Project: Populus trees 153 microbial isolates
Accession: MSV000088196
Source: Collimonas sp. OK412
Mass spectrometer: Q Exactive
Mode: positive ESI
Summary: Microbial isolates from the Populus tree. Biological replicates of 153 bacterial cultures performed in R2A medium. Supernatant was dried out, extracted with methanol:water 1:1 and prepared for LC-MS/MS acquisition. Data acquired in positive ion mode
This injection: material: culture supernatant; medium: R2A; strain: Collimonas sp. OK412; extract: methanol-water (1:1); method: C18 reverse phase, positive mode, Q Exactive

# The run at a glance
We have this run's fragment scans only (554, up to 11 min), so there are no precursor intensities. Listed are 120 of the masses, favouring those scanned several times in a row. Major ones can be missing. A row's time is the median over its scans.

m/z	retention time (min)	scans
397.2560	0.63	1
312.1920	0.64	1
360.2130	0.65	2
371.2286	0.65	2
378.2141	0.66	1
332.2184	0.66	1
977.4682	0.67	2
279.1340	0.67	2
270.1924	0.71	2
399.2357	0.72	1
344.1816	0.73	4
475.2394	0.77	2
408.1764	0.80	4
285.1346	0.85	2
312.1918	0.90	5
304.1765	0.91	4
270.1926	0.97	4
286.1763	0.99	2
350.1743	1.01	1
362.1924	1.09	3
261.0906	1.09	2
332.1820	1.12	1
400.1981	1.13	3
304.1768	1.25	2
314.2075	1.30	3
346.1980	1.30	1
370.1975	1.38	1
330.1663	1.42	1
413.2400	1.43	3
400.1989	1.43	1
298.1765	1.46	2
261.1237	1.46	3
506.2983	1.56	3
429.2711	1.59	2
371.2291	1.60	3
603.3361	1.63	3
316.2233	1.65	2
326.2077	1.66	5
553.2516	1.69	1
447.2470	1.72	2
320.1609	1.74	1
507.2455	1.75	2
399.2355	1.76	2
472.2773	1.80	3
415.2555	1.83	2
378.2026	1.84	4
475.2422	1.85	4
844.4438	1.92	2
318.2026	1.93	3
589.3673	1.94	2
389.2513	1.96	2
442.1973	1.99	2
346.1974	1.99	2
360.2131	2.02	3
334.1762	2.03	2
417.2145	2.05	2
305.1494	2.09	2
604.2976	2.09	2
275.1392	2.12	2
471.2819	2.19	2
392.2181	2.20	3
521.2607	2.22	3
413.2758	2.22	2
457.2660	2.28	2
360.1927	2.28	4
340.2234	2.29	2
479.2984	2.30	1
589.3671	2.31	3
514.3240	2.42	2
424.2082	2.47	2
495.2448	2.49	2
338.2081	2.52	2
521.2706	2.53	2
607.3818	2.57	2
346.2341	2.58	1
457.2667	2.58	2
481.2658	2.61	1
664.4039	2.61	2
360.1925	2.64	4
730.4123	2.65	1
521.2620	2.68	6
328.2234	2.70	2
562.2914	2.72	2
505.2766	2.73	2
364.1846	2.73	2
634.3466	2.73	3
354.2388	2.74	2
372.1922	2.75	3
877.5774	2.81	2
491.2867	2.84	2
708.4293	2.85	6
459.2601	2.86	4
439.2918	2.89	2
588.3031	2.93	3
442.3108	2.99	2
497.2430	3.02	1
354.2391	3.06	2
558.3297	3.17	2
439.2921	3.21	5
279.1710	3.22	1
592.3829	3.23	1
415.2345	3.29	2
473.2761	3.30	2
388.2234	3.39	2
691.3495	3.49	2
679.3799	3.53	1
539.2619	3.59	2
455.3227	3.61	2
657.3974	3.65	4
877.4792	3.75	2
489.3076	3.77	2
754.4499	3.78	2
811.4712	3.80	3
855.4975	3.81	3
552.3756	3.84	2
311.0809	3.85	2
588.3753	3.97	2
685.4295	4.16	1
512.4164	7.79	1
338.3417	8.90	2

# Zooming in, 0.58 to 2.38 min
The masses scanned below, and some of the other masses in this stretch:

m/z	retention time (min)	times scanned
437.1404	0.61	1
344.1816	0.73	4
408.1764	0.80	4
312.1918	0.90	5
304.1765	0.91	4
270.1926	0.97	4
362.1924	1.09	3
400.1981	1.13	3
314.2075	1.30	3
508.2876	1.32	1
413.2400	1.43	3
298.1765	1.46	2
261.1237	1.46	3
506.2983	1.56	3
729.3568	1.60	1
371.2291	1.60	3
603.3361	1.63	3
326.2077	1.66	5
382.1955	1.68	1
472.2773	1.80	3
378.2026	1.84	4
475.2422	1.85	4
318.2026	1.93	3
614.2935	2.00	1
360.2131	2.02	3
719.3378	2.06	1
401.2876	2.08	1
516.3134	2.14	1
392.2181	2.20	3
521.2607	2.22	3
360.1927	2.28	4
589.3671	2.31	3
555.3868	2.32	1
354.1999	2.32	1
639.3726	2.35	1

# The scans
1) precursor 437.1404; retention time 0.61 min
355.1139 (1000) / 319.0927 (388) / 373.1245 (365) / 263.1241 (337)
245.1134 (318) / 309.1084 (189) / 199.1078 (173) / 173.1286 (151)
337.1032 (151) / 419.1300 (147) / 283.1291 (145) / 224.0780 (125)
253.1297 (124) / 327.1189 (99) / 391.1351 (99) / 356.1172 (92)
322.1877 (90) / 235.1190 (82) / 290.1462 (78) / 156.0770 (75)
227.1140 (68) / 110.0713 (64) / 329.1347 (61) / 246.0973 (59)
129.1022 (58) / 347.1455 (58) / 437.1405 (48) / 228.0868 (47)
C16H25N2O12+; most likely C16H24N2O12 as [M+H]+. No structure assigned. (p = 1.00). Likely class: Carboxylic acids and derivatives.
Peak assignments: 173.1286: C8H17N2O2+; 199.1078: C9H15N2O3+; 228.0868: C10H14NO5+; 245.1134: C10H17N2O5+; 246.0973: C10H16NO6+; 263.1241: C10H19N2O6+; 283.1291: C13H19N2O5+; 309.1084: C14H17N2O6+; 319.0927: C15H15N2O6+; 327.1189: C14H19N2O7+; 329.1347: C14H21N2O7+; 337.1032: C15H17N2O7+; 347.1455: C14H23N2O8+ (loss of C2H2O4); 355.1139: C15H19N2O8+; 373.1245: C15H21N2O9+ (loss of CH2O2 + H2O); 391.1351: C15H23N2O10+ (loss of CH2O2); 419.1300: C16H23N2O11+ (loss of H2O); 437.1405: C16H25N2O12+ (precursor)
Possible structures for C16H24N2O12 [M+H]+ (probability): 0.27 Rhizoferrin, O=C(O)CC(O)(CC(=O)NCCCCNC(=O)CC(O)(CC(=O)O)C(=O)O)C(=O)O; 0.08 O=C(CC(O)C(C(=O)O)C(=O)O)NCCCCNC(=O)CC(O)C(C(=O)O)C(=O)O; 0.65 something else

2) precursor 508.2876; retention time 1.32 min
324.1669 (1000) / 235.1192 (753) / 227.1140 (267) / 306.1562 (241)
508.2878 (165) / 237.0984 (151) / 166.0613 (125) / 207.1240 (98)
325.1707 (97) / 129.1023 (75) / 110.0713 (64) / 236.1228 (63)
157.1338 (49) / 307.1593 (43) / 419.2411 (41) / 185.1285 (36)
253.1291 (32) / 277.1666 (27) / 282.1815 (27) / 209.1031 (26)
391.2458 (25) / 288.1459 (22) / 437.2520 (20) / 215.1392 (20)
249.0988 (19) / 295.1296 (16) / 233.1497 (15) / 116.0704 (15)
C23H38N7O6+; most likely C23H37N7O6 as [M+H]+. No structure assigned. (p = 1.00).
Peak assignments: 110.0713: C5H8N3+; 157.1338: C8H17N2O+; 166.0613: C7H8N3O2+; 207.1240: C10H15N4O+; 227.1140: C9H15N4O3+; 235.1192: C11H15N4O2+; 237.0984: C10H13N4O3+; 306.1562: C14H20N5O3+; 324.1669: C14H22N5O4+; 419.2411: C20H31N6O4+ (loss of C3H7NO2); 508.2878: C23H38N7O6+ (precursor)
Possible structures for C23H37N7O6 [M+H]+ (probability): 0.18 CC(C)CC(NC(=O)C(C)N)C(=O)N1CCCC1C(=O)NC(Cc1c[nH]cn1)C(=O)NC(C)C(=O)O; 0.03 CCC(C)C(NC(=O)C(C)N)C(=O)N1CCCC1C(=O)NC(Cc1cnc[nH]1)C(=O)NC(C)C(=O)O (in silico); 0.79 something else

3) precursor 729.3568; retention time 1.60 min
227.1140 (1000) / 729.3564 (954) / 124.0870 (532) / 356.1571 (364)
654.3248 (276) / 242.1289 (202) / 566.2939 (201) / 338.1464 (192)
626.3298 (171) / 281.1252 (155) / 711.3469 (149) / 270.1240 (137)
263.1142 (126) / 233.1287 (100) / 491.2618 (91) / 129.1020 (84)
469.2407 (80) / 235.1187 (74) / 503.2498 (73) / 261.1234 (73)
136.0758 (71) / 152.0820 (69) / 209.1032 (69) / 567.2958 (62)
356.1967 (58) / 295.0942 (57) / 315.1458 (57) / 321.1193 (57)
C34H49N8O10+; most likely C34H48N8O10 as [M+H]+. No structure assigned. (p = 0.98).
Peak assignments: 124.0870: C6H10N3+; 136.0758: C8H10NO+; 152.0820: C7H10N3O+; 209.1032: C9H13N4O2+; 227.1140: C9H15N4O3+; 233.1287: C13H17N2O2+; 242.1289: C14H16N3O+; 261.1234: C14H17N2O3+; 263.1142: C12H15N4O3+; 270.1240: C15H16N3O2+; 295.0942: C14H11N6O2+; 315.1458: C16H19N4O3+; 338.1464: C14H20N5O5+; 356.1571: C14H22N5O6+; 356.1967: C20H26N3O3+; 469.2407: C20H33N6O7+; 566.2939: C25H40N7O8+; 626.3298: C31H44N7O7+; 654.3248: C32H44N7O8+ (loss of C2H5NO2); 711.3469: C34H47N8O9+ (loss of H2O); 729.3564: C34H49N8O10+ (precursor)

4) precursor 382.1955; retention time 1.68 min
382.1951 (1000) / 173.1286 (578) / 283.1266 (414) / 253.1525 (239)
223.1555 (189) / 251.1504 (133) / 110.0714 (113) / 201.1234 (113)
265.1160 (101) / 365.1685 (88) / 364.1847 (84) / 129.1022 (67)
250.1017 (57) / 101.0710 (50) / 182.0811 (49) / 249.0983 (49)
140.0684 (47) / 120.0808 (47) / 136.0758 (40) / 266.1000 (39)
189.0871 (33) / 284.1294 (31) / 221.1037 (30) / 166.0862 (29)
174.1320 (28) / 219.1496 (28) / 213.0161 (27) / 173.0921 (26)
C16H29N3NaO6+; most likely C16H29N3O6 as [M+Na]+. No structure assigned. (p = 0.98).
Peak assignments: 101.0710: C4H9N2O+; 110.0714: C5H8N3+; 120.0808: C8H10N+; 136.0758: C8H10NO+; 140.0684: C5H11NNaO2+; 166.0862: C9H12NO2+; 173.0921: C7H13N2O3+; 173.1286: C8H17N2O2+; 182.0811: C9H12NO3+; 189.0871: C7H13N2O4+; 201.1234: C9H17N2O3+; 219.1496: C13H19N2O+; 250.1017: C6H17N3NaO6+; 253.1525: C11H22N2NaO3+; 265.1160: C11H18N2NaO4+; 266.1000: C11H17NNaO5+; 283.1266: C11H20N2NaO5+ (loss of C5H9NO); 364.1847: C16H27N3NaO5+ (loss of H2O); 365.1685: C16H26N2NaO6+ (loss of NH3); 382.1951: C16H29N3NaO6+ (precursor)

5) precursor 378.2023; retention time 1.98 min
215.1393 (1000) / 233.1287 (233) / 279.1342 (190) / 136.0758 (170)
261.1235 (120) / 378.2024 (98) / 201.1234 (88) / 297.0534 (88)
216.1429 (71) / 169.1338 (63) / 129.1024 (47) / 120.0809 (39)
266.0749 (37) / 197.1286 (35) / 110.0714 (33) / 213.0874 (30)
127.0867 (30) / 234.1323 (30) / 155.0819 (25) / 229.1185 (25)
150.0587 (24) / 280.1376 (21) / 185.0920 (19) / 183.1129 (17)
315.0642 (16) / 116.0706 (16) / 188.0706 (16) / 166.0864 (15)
Ion formula C19H28N3O5+; adduct and structure open. May be an in-source fragment. (p = 1.00).
Peak assignments: 136.0758: C8H10NO+; 169.1338: C9H17N2O+; 201.1234: C9H17N2O3+; 215.1393: C10H19N2O3+; 233.1287: C13H17N2O2+; 261.1235: C14H17N2O3+; 279.1342: C14H19N2O4+ (loss of C5H9NO); 378.2024: C19H28N3O5+ (precursor)

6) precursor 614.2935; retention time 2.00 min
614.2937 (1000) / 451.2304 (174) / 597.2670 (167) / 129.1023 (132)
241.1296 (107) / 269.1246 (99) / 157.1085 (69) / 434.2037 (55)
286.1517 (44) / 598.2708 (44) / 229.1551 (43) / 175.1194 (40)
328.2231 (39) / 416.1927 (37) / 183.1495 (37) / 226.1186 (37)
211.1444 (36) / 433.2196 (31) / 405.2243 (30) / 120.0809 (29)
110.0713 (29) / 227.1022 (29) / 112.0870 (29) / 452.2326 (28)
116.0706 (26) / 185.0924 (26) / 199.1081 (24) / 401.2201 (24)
C29H40N7O8+; most likely C29H39N7O8 as [M+H]+. No structure assigned. (p = 0.98).
Peak assignments: 110.0713: C5H8N3+; 112.0870: C5H10N3+; 116.0706: C5H10NO2+; 120.0809: C8H10N+; 157.1085: C6H13N4O+; 175.1194: C6H15N4O2+; 183.1495: C10H19N2O+; 185.0924: C8H13N2O3+; 199.1081: C9H15N2O3+; 211.1444: C11H19N2O2+; 226.1186: C10H16N3O3+; 227.1022: C10H15N2O4+; 229.1551: C11H21N2O3+; 241.1296: C10H17N4O3+; 269.1246: C11H17N4O4+; 286.1517: C11H20N5O4+; 328.2231: C16H30N3O4+; 416.1927: C20H26N5O5+; 433.2196: C20H29N6O5+; 434.2037: C20H28N5O6+; 451.2304: C20H31N6O6+; 597.2670: C29H37N6O8+ (loss of NH3); 614.2937: C29H40N7O8+ (precursor)
Possible structures for C29H39N7O8 [M+H]+ (probability): 0.16 N=C(N)NCCCC(N)C(=O)NC(CCC(=O)O)C(=O)NC(Cc1ccccc1)C(=O)NC(Cc1ccc(O)cc1)C(=O)O (in silico); 0.84 something else

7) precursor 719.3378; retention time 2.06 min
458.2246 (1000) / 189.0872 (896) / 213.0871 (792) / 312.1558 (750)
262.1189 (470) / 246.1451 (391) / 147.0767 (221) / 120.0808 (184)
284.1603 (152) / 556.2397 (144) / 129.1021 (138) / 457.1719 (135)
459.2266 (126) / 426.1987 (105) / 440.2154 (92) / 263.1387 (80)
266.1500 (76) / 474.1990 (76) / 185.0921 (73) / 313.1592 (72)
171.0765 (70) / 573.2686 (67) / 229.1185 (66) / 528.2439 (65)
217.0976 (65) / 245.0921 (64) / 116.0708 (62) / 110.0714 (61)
C32H47N8O11+; most likely C32H46N8O11 as [M+H]+. No structure assigned. (p = 0.90).
Peak assignments: 110.0714: C5H8N3+; 116.0708: C5H10NO2+; 120.0808: C8H10N+; 147.0767: C5H11N2O3+; 171.0765: C7H11N2O3+; 185.0921: C8H13N2O3+; 189.0872: C7H13N2O4+; 213.0871: C9H13N2O4+; 217.0976: C12H13N2O2+; 229.1185: C10H17N2O4+; 245.0921: C13H13N2O3+; 246.1451: C10H20N3O4+; 262.1189: C13H16N3O3+; 263.1387: C14H19N2O3+; 266.1500: C13H20N3O3+; 284.1603: C13H22N3O4+; 440.2154: C19H30N5O7+; 458.2246: C19H32N5O8+; 556.2397: C27H34N5O8+
Possible structures for C32H46N8O11 [M+H]+ (probability): 0.16 CC(C)C(NC(=O)C(CC(=O)O)NC(=O)C1CCCN1C(=O)C(CC(N)=O)NC(=O)C(N)Cc1ccccc1)C(=O)NC(CCC(N)=O)C(=O)O (in silico); 0.84 something else

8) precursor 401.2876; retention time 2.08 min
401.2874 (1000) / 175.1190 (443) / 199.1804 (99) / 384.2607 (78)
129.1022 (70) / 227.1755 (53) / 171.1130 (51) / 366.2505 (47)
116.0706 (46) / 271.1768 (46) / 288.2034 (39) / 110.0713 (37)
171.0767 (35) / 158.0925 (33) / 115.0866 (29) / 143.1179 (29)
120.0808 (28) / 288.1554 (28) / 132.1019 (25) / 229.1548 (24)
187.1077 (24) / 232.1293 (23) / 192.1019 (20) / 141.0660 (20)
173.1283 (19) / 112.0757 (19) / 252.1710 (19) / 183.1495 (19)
Ion formula C18H37N6O4+; adduct and structure open. (p = 0.99).
Peak assignments: 110.0713: C5H8N3+; 112.0757: C6H10NO+; 115.0866: C5H11N2O+; 116.0706: C5H10NO2+; 120.0808: C8H10N+; 132.1019: C6H14NO2+; 141.0660: C6H9N2O2+; 143.1179: C7H15N2O+; 158.0925: C6H12N3O2+; 171.0767: C7H11N2O3+; 171.1130: C8H15N2O2+; 173.1283: C8H17N2O2+; 175.1190: C6H15N4O2+; 183.1495: C10H19N2O+; 187.1077: C8H15N2O3+; 192.1019: C11H14NO2+; 199.1804: C11H23N2O+; 227.1755: C12H23N2O2+; 229.1548: C11H21N2O3+; 232.1293: C9H18N3O4+; 252.1710: C13H22N3O2+; 271.1768: C12H23N4O3+; 288.2034: C12H26N5O3+; 366.2505: C18H32N5O3+ (loss of H2O + NH3); 384.2607: C18H34N5O4+ (loss of NH3); 401.2874: C18H37N6O4+ (precursor)

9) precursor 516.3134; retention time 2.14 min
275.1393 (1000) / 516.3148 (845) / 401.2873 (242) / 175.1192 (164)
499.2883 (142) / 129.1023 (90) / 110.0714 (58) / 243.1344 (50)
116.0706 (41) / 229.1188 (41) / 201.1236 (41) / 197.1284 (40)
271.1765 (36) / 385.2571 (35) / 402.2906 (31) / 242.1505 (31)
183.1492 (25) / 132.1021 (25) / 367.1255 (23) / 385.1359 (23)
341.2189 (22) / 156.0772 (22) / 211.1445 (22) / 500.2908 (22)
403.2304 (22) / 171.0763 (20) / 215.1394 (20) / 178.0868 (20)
C22H42N7O7+; most likely C22H41N7O7 as [M+H]+. No structure assigned. (p = 0.95).
Peak assignments: 110.0714: C5H8N3+; 116.0706: C5H10NO2+; 175.1192: C6H15N4O2+; 201.1236: C9H17N2O3+; 243.1344: C11H19N2O4+; 275.1393: C15H19N2O3+; 401.2873: C18H37N6O4+; 499.2883: C22H39N6O7+ (loss of NH3); 516.3148: C22H42N7O7+ (precursor)

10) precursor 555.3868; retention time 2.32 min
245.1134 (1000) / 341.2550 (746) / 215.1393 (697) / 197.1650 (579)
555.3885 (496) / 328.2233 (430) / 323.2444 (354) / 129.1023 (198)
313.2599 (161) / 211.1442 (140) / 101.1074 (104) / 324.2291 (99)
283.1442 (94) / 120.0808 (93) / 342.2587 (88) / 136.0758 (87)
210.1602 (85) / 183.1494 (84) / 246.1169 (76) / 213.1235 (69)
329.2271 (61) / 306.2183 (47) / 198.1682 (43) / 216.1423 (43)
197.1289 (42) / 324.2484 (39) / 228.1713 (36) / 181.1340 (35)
C27H51N6O6+; most likely C27H50N6O6 as [M+H]+. No structure assigned. (p = 0.93).
Peak assignments: 101.1074: C5H13N2+; 120.0808: C8H10N+; 136.0758: C8H10NO+; 183.1494: C10H19N2O+; 197.1289: C10H17N2O2+; 197.1650: C11H21N2O+; 210.1602: C11H20N3O+; 211.1442: C11H19N2O2+; 213.1235: C10H17N2O3+; 215.1393: C10H19N2O3+; 245.1134: C10H17N2O5+; 283.1442: C17H19N2O2+; 306.2183: C17H28N3O2+; 313.2599: C16H33N4O2+; 324.2291: C17H30N3O3+; 328.2233: C16H30N3O4+; 341.2550: C17H33N4O3+; 555.3885: C27H51N6O6+ (precursor)

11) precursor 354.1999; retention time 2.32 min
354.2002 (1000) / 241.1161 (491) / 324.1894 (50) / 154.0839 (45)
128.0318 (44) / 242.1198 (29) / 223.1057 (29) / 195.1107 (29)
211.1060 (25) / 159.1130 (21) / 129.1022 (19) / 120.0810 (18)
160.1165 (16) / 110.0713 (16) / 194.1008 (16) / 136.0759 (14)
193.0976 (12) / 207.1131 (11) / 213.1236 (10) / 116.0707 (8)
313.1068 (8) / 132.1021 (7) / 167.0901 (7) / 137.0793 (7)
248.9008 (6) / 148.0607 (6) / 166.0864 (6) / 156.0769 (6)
C15H29N3NaO5+; most likely C15H29N3O5 as [M+Na]+. No structure assigned. (p = 0.99).
Peak assignments: 128.0318: C3H7NNaO3+; 154.0839: C6H13NNaO2+; 159.1130: C7H15N2O2+; 195.1107: C8H16N2NaO2+; 211.1060: C8H16N2NaO3+; 223.1057: C9H16N2NaO3+; 241.1161: C9H18N2NaO4+; 324.1894: C14H27N3NaO4+ (loss of CH2O); 354.2002: C15H29N3NaO5+ (precursor)

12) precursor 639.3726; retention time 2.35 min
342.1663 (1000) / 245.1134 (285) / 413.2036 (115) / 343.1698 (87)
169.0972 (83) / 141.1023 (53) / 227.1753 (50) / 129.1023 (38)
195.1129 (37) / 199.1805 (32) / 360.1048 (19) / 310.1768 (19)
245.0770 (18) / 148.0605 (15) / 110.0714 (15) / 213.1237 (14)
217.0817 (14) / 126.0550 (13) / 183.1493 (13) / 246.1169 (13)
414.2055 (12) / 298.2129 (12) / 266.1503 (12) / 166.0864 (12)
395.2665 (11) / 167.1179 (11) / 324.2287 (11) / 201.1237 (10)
C30H51N6O9+; most likely C30H50N6O9 as [M+H]+. No structure assigned. (p = 0.97).
Peak assignments: 141.1023: C7H13N2O+; 169.0972: C8H13N2O2+; 227.1753: C12H23N2O2+; 245.1134: C10H17N2O5+; 342.1663: C15H24N3O6+; 413.2036: C18H29N4O7+

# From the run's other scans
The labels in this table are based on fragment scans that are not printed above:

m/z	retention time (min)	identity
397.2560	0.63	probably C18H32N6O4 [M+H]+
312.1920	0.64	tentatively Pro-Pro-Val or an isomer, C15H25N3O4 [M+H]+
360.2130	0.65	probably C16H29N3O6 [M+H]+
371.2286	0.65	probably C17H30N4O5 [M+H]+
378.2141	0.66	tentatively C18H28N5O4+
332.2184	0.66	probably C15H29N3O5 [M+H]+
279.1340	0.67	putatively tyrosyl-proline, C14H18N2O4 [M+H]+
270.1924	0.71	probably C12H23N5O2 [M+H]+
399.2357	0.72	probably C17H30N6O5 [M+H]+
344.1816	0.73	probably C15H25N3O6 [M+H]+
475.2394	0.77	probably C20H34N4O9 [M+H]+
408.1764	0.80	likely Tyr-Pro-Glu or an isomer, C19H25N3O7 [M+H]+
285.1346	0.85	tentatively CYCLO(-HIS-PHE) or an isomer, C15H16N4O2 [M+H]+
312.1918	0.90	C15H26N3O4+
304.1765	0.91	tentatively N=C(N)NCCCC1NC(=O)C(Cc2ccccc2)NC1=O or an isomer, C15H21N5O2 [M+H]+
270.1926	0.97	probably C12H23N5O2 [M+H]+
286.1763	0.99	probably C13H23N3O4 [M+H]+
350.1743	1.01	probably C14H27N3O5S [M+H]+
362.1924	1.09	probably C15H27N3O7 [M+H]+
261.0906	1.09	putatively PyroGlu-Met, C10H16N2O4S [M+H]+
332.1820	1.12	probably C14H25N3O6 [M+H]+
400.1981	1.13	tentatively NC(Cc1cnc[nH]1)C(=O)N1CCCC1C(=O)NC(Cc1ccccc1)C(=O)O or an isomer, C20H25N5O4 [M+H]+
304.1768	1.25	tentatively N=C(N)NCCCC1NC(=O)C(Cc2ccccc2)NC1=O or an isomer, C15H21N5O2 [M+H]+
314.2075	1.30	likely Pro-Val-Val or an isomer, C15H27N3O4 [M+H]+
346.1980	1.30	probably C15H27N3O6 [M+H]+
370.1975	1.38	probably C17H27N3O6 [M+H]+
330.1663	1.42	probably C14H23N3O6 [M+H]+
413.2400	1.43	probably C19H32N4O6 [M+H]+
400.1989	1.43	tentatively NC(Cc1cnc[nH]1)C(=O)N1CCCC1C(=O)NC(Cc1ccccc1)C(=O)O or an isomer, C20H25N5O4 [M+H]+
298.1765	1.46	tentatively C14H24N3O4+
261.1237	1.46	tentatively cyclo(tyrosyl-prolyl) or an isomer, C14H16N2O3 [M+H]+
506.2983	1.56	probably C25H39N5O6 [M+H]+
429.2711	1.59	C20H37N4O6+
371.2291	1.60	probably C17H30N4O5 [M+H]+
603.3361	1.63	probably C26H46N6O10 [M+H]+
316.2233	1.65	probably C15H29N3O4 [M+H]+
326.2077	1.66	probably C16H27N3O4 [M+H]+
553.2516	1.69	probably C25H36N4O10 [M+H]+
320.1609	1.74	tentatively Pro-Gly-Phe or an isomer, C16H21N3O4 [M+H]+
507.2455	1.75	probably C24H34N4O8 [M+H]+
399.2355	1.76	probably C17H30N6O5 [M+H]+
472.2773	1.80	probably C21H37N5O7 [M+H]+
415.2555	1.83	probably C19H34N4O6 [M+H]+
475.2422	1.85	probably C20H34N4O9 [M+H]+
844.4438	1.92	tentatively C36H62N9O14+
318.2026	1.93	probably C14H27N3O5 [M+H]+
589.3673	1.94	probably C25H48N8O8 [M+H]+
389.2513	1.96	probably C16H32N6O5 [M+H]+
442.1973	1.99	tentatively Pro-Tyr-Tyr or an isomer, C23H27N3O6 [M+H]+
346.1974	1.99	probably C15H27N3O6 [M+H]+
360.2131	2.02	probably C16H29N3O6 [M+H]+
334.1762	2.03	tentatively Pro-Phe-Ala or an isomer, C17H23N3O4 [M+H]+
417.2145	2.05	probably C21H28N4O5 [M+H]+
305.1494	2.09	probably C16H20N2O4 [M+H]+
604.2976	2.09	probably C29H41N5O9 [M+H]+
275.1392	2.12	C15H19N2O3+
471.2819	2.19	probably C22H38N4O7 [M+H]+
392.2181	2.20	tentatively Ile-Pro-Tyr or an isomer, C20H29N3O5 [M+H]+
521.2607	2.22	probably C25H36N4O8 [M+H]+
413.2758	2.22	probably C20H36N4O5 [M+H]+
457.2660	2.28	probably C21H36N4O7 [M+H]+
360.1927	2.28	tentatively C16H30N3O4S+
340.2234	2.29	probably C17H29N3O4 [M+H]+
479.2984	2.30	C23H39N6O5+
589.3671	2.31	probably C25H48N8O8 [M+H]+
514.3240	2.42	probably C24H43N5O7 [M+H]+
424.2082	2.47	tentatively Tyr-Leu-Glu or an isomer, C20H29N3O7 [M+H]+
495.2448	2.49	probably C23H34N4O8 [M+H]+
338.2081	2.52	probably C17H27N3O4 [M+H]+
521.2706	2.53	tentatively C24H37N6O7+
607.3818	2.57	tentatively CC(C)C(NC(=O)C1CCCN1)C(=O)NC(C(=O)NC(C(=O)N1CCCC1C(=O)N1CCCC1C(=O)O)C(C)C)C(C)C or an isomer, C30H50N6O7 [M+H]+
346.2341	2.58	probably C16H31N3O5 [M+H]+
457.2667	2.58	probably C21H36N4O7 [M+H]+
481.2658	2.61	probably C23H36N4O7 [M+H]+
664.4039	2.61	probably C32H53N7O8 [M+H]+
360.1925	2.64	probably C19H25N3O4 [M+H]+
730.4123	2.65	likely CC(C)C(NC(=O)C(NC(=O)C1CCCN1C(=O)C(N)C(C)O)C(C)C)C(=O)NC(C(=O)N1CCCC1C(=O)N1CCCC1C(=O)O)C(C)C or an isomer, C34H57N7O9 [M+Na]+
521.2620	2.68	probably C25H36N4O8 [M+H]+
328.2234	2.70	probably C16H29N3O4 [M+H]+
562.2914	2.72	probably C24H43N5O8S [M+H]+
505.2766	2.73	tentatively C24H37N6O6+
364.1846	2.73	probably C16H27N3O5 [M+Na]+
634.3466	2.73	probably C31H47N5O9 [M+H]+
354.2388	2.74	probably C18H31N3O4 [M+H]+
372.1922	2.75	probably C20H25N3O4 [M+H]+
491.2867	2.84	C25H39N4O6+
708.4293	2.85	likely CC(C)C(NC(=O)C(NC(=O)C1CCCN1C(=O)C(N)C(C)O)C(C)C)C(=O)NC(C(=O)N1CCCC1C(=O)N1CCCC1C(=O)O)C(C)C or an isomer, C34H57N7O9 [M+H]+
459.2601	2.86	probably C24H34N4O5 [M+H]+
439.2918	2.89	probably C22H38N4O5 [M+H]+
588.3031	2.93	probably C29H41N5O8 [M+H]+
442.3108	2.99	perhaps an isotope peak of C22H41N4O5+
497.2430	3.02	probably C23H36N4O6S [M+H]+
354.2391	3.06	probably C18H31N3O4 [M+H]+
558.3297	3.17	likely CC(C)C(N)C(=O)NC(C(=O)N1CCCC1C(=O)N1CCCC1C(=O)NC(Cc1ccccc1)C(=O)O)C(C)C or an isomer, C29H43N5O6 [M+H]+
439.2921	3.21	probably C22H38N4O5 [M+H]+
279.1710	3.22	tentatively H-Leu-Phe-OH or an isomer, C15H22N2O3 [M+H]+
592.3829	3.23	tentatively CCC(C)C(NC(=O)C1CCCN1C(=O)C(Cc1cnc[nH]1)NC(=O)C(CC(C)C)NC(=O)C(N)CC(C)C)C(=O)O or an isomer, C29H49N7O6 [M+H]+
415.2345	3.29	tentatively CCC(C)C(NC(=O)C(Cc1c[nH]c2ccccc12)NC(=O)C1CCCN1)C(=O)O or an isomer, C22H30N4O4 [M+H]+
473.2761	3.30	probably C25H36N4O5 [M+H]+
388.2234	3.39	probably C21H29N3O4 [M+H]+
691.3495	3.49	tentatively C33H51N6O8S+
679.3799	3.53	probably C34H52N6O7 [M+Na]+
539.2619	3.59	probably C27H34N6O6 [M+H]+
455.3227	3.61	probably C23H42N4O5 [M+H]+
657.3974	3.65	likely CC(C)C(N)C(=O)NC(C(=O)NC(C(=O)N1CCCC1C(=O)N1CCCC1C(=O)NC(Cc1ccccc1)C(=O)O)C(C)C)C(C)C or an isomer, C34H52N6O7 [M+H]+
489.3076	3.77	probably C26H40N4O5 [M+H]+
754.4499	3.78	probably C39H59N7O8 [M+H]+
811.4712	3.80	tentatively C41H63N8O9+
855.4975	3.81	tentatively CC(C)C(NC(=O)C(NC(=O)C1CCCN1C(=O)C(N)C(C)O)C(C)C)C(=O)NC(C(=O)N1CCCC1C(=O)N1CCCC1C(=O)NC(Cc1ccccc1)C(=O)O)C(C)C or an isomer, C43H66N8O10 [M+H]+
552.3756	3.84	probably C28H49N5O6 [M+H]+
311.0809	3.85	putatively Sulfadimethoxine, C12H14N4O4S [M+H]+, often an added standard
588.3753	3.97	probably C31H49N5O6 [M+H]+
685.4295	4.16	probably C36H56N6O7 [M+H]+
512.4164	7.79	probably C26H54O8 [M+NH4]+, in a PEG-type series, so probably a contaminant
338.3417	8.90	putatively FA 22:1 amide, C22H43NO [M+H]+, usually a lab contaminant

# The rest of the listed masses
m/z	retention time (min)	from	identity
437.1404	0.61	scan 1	probably C16H24N2O12 [M+H]+
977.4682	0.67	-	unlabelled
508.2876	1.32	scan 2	probably C23H37N7O6 [M+H]+
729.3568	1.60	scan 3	probably C34H48N8O10 [M+H]+
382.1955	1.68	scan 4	probably C16H29N3O6 [M+Na]+
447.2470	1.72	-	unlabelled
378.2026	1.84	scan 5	C19H28N3O5+
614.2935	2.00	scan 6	probably C29H39N7O8 [M+H]+
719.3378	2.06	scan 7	probably C32H46N8O11 [M+H]+
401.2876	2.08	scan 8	C18H37N6O4+
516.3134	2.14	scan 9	probably C22H41N7O7 [M+H]+
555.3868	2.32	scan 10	probably C27H50N6O6 [M+H]+
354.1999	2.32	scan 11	probably C15H29N3O5 [M+Na]+
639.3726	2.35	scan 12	probably C30H50N6O9 [M+H]+
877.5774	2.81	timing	probably [2M+H]+ of the molecule that gives 439.2918 (C22H38N4O5)
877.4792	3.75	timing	probably [M+Na]+ of the molecule that gives 855.4975 (C43H66N8O10)

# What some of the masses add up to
- At 2.89 min, 2 masses probably come from one molecule, C22H38N4O5: 439.2918 [M+H]+ and 877.5774 [2M+H]+.
- At 3.81 min, 2 masses probably come from one molecule, tentatively CC(C)C(NC(=O)C(NC(=O)C1CCCN1C(=O)C(N)C(C)O)C(C)C)C(=O)NC(C(=O)N1CCCC1C(=O)N1CCCC1C(=O)NC(Cc1ccccc1)C(=O)O)C(C)C or an isomer (C43H66N8O10): 855.4975 [M+H]+ and 877.4792 [M+Na]+.